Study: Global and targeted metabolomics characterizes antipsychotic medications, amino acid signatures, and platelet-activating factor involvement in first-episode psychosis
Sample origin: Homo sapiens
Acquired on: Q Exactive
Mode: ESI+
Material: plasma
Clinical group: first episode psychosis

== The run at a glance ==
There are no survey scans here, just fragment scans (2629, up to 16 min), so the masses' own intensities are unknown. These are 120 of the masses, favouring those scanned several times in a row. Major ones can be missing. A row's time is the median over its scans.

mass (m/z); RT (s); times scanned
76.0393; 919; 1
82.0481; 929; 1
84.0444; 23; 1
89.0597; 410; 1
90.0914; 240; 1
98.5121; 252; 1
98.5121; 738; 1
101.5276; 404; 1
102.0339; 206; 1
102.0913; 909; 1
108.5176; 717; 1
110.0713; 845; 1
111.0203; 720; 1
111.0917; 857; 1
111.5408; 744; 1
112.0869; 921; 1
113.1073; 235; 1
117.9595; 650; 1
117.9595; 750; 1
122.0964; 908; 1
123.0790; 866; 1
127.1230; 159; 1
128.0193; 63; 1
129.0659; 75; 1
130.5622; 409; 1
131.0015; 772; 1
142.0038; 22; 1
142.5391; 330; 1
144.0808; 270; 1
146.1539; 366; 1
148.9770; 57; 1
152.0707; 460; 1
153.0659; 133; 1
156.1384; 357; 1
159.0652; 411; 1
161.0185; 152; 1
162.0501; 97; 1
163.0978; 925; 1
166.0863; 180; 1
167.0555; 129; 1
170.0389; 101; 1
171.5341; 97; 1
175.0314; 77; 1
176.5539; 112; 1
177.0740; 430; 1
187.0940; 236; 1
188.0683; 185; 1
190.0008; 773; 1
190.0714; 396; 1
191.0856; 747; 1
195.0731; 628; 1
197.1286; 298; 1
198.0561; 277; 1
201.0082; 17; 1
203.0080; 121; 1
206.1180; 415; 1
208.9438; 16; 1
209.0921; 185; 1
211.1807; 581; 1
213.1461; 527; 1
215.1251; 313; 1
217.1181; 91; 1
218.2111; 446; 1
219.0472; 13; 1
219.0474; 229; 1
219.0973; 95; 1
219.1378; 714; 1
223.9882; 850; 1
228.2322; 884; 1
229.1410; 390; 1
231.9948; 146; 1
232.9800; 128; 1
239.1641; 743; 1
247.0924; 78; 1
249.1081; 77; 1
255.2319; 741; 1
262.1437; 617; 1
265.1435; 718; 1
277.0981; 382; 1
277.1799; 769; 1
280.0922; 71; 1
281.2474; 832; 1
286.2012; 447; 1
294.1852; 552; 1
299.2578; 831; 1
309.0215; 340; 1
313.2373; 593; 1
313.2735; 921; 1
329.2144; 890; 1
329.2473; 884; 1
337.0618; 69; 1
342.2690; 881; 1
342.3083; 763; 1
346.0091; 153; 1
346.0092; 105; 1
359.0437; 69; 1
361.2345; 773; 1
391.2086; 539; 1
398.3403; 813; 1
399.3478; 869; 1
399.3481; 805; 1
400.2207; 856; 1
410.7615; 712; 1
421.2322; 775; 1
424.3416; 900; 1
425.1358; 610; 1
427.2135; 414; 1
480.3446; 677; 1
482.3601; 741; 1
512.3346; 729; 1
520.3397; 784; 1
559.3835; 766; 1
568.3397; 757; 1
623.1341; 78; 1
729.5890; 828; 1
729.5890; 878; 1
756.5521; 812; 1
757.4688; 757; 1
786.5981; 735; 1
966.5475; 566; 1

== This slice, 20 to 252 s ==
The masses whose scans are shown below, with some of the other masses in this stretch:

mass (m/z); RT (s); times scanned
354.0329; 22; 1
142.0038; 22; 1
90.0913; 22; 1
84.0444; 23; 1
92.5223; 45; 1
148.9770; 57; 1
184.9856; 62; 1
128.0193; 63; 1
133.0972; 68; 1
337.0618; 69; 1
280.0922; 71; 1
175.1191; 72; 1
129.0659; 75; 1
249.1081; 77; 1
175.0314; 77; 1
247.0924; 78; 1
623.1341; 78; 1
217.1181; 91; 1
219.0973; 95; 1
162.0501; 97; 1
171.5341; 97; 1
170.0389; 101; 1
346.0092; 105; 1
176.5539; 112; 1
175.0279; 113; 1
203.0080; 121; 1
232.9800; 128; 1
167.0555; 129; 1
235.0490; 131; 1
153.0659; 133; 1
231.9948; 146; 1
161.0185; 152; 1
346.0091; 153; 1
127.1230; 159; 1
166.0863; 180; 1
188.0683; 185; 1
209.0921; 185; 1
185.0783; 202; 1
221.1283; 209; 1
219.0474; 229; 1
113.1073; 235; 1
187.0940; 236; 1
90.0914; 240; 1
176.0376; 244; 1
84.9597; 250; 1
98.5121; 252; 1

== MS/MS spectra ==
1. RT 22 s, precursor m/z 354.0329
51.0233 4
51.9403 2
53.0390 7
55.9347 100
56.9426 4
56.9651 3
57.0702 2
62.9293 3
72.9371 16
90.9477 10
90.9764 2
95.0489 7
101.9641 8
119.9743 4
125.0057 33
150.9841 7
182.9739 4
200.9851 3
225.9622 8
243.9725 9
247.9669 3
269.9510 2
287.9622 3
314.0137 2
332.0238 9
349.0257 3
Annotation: Reads as inorganic or metal-containing ion.

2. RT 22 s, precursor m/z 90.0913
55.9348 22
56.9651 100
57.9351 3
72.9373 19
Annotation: Tentative composition C4H12NO+. This ion alone may not settle the call. Much of the strong signal is not assigned to this ion.

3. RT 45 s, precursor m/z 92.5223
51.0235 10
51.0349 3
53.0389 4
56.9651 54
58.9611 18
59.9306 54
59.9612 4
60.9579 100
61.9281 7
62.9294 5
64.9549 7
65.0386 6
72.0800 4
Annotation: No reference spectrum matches. No confident formula.

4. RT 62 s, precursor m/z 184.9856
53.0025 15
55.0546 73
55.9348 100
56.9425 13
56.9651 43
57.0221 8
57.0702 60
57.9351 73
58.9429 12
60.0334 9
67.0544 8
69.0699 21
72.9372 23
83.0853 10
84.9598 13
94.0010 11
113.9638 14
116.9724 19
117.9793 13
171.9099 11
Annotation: Reads as inorganic or metal-containing ion.

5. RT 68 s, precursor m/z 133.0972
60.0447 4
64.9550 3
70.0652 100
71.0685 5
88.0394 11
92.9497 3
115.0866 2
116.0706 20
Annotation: [M+H]+ of C5H12N2O2, probably Ornithine, NCCCC(N)C(=O)O.
Peak formulas, by exact mass:
60.0447: C2H6NO+
70.0652: C4H8N+
88.0394: C3H6NO2+
116.0706: C5H10NO2+
Candidates for C5H12N2O2 [M+H]+, with the chance of each:
Ornithine, NCCCC(N)C(=O)O 81%
none of these 19%

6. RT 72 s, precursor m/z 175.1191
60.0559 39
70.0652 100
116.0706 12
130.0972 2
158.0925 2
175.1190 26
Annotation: [M+H]+ of C6H14N4O2; best candidate, uncertain: Arginine, NC(N)=NCCCC(N)C(=O)O. Likely class: Carboxylic acids and derivatives.
Peak formulas, by exact mass:
70.0652: C4H8N+
116.0706: C5H10NO2+
175.1190: C6H15N4O2+ (precursor)
Candidates for C6H14N4O2 [M+H]+, with the chance of each:
Arginine, NC(N)=NCCCC(N)C(=O)O 68%
none of these 32%

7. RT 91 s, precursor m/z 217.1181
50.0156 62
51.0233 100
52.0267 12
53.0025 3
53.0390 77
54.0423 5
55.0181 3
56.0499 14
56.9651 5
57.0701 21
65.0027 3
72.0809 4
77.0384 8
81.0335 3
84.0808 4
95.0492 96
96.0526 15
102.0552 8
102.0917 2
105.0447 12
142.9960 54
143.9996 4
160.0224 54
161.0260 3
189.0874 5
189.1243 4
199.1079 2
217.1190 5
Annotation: Tentative composition C9H17N2O4+. This spectrum alone may not be enough to confirm it.
Peak formulas, by exact mass:
50.0156: C4H2+•
51.0233: C4H3+
53.0390: C4H5+
56.0499: C3H6N+
57.0701: C4H9+
72.0809: C4H10N+
77.0384: C6H5+
95.0492: C6H7O+
102.0552: C4H8NO2+
105.0447: C6H5N2+
189.0874: C7H13N2O4+
217.1190: C9H17N2O4+ (precursor)

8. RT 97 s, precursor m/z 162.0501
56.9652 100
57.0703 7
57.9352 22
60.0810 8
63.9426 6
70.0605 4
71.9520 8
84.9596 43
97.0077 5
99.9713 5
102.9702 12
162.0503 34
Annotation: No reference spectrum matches. No confident formula.

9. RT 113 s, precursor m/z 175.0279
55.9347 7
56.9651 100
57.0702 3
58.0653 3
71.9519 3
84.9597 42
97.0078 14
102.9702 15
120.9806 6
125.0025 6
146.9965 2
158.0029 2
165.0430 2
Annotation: Reads as inorganic or metal-containing ion.

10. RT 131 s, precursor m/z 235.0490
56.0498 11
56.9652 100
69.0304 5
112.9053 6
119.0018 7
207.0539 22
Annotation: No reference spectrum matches. No confident formula. Precursor loses CO to 207.0539. By mass alone: 56.0498 C3H6N+.

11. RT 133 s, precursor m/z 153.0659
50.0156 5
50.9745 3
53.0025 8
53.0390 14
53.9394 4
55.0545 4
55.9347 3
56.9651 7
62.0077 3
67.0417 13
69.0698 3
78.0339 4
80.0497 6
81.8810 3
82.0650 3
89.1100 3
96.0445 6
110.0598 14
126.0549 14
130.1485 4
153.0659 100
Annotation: [M+H]+ of C7H8N2O2, probably N1-Methyl-2-pyridone-5-carboxamide, Cn1cc(C(N)=O)ccc1=O.
Peak formulas, by exact mass:
50.0156: C4H2+•
53.0025: C3HO+
53.0390: C4H5+
55.0545: C4H7+
69.0698: C5H9+
78.0339: C5H4N+
80.0497: C5H6N+
82.0650: C5H8N+
96.0445: C5H6NO+
110.0598: C6H8NO+
126.0549: C6H8NO2+
153.0659: C7H9N2O2+ (precursor)
Candidates for C7H8N2O2 [M+H]+, with the chance of each:
N1-Methyl-2-pyridone-5-carboxamide, Cn1cc(C(N)=O)ccc1=O 88%
none of these 12%

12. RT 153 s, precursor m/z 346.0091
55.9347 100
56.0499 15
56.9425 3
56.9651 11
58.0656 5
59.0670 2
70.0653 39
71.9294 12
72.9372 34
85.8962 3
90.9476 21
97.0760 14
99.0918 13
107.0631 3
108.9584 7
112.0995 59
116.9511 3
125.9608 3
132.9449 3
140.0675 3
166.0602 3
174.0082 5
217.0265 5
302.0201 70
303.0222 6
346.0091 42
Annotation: Probably not a sample metabolite as such: iron adduct ion, FeC10H14N2O8+.

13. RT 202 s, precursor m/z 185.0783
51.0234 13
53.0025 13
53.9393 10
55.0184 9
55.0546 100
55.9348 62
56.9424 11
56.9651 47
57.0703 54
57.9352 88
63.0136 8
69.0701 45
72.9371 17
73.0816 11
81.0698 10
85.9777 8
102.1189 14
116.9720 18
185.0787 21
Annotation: Tentative composition C7H14NaO4+.

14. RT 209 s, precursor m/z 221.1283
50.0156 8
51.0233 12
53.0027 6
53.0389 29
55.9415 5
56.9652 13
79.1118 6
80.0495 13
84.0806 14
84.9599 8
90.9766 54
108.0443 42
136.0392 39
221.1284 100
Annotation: Ion C12H17N2O2+, likely [M+H]+ of C12H16N2O2; structure open.
Peak formulas, by exact mass:
50.0156: C4H2+•
51.0233: C4H3+
53.0027: C3HO+
53.0389: C4H5+
80.0495: C5H6N+
84.0806: C5H10N+
108.0443: C6H6NO+
136.0392: C7H6NO2+
221.1284: C12H17N2O2+ (precursor)
Candidates for C12H16N2O2 [M+H]+, with the chance of each:
4-(piperidin-1-ylamino)benzoic acid, O=C(O)c1ccc(NN2CCCCC2)cc1 6%
1-[(2-nitrophenyl)methyl]piperidine, O=[N+]([O-])c1ccccc1CN1CCCCC1 5%
none of these 89%

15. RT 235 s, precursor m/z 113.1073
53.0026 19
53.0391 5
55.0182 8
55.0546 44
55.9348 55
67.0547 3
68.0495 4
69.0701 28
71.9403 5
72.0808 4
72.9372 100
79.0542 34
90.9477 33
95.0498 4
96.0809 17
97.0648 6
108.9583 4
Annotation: Ion formula C6H13N2+; adduct and structure open. Much of the strong signal is not assigned to this ion.

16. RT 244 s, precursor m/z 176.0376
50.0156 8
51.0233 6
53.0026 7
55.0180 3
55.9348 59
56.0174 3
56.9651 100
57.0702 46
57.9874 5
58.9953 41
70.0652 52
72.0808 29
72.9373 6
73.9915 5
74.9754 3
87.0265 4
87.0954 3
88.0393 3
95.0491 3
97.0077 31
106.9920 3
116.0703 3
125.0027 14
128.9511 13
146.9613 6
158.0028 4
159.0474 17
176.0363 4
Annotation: Tentative composition C6H10NO3S+. This ion alone may not settle the call. Much of the strong signal is not assigned to this ion.

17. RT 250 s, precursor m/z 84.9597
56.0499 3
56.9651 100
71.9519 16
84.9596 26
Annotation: Reads as inorganic or metal-containing ion.

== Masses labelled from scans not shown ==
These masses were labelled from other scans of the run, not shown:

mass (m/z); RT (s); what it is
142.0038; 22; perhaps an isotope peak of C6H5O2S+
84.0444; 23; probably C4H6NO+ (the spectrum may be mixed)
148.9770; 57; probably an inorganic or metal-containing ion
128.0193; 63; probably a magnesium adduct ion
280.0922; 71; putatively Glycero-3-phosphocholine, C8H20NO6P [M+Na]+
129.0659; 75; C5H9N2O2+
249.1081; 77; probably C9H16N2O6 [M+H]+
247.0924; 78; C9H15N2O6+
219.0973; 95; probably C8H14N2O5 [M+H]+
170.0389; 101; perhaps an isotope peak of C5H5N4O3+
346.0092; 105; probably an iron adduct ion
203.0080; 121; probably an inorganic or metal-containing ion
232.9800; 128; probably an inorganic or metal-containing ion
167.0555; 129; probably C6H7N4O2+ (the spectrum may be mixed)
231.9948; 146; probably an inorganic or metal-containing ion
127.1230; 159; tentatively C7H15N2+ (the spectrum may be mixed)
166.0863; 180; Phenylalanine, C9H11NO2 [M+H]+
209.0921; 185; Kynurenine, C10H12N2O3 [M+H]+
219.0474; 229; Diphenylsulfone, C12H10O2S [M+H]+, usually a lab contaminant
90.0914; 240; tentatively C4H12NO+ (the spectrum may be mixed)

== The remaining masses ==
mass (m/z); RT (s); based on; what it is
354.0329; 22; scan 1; probably an inorganic or metal-containing ion
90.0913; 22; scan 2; tentatively C4H12NO+ (the spectrum may be mixed)
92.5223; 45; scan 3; unassigned
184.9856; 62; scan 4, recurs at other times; probably an inorganic or metal-containing ion (perhaps background, or a peak's tail)
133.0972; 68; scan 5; likely Ornithine, C5H12N2O2 [M+H]+
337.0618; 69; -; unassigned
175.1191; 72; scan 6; tentatively Arginine, C6H14N4O2 [M+H]+
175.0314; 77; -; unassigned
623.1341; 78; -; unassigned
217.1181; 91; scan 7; tentatively C9H17N2O4+
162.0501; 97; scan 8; unassigned
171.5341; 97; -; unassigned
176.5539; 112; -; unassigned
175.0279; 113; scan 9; probably an inorganic or metal-containing ion
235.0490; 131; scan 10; unassigned
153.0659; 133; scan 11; likely N1-Methyl-2-pyridone-5-carboxamide, C7H8N2O2 [M+H]+
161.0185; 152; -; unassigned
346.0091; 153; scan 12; probably an iron adduct ion
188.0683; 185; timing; probably [M+Na]+ of the molecule that gives 166.0863 (Phenylalanine)
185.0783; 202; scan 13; tentatively C7H14NaO4+
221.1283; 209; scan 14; probably C12H16N2O2 [M+H]+
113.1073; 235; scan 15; probably C6H13N2+ (the spectrum may be mixed)
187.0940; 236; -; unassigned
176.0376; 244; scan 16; tentatively C6H10NO3S+ (the spectrum may be mixed)
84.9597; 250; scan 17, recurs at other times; probably an inorganic or metal-containing ion (perhaps background, or a peak's tail)
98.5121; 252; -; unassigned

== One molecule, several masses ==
- At 180 s, 2 masses probably come from one molecule, Phenylalanine (C9H11NO2): 166.0863 [M+H]+ and 188.0683 [M+Na]+.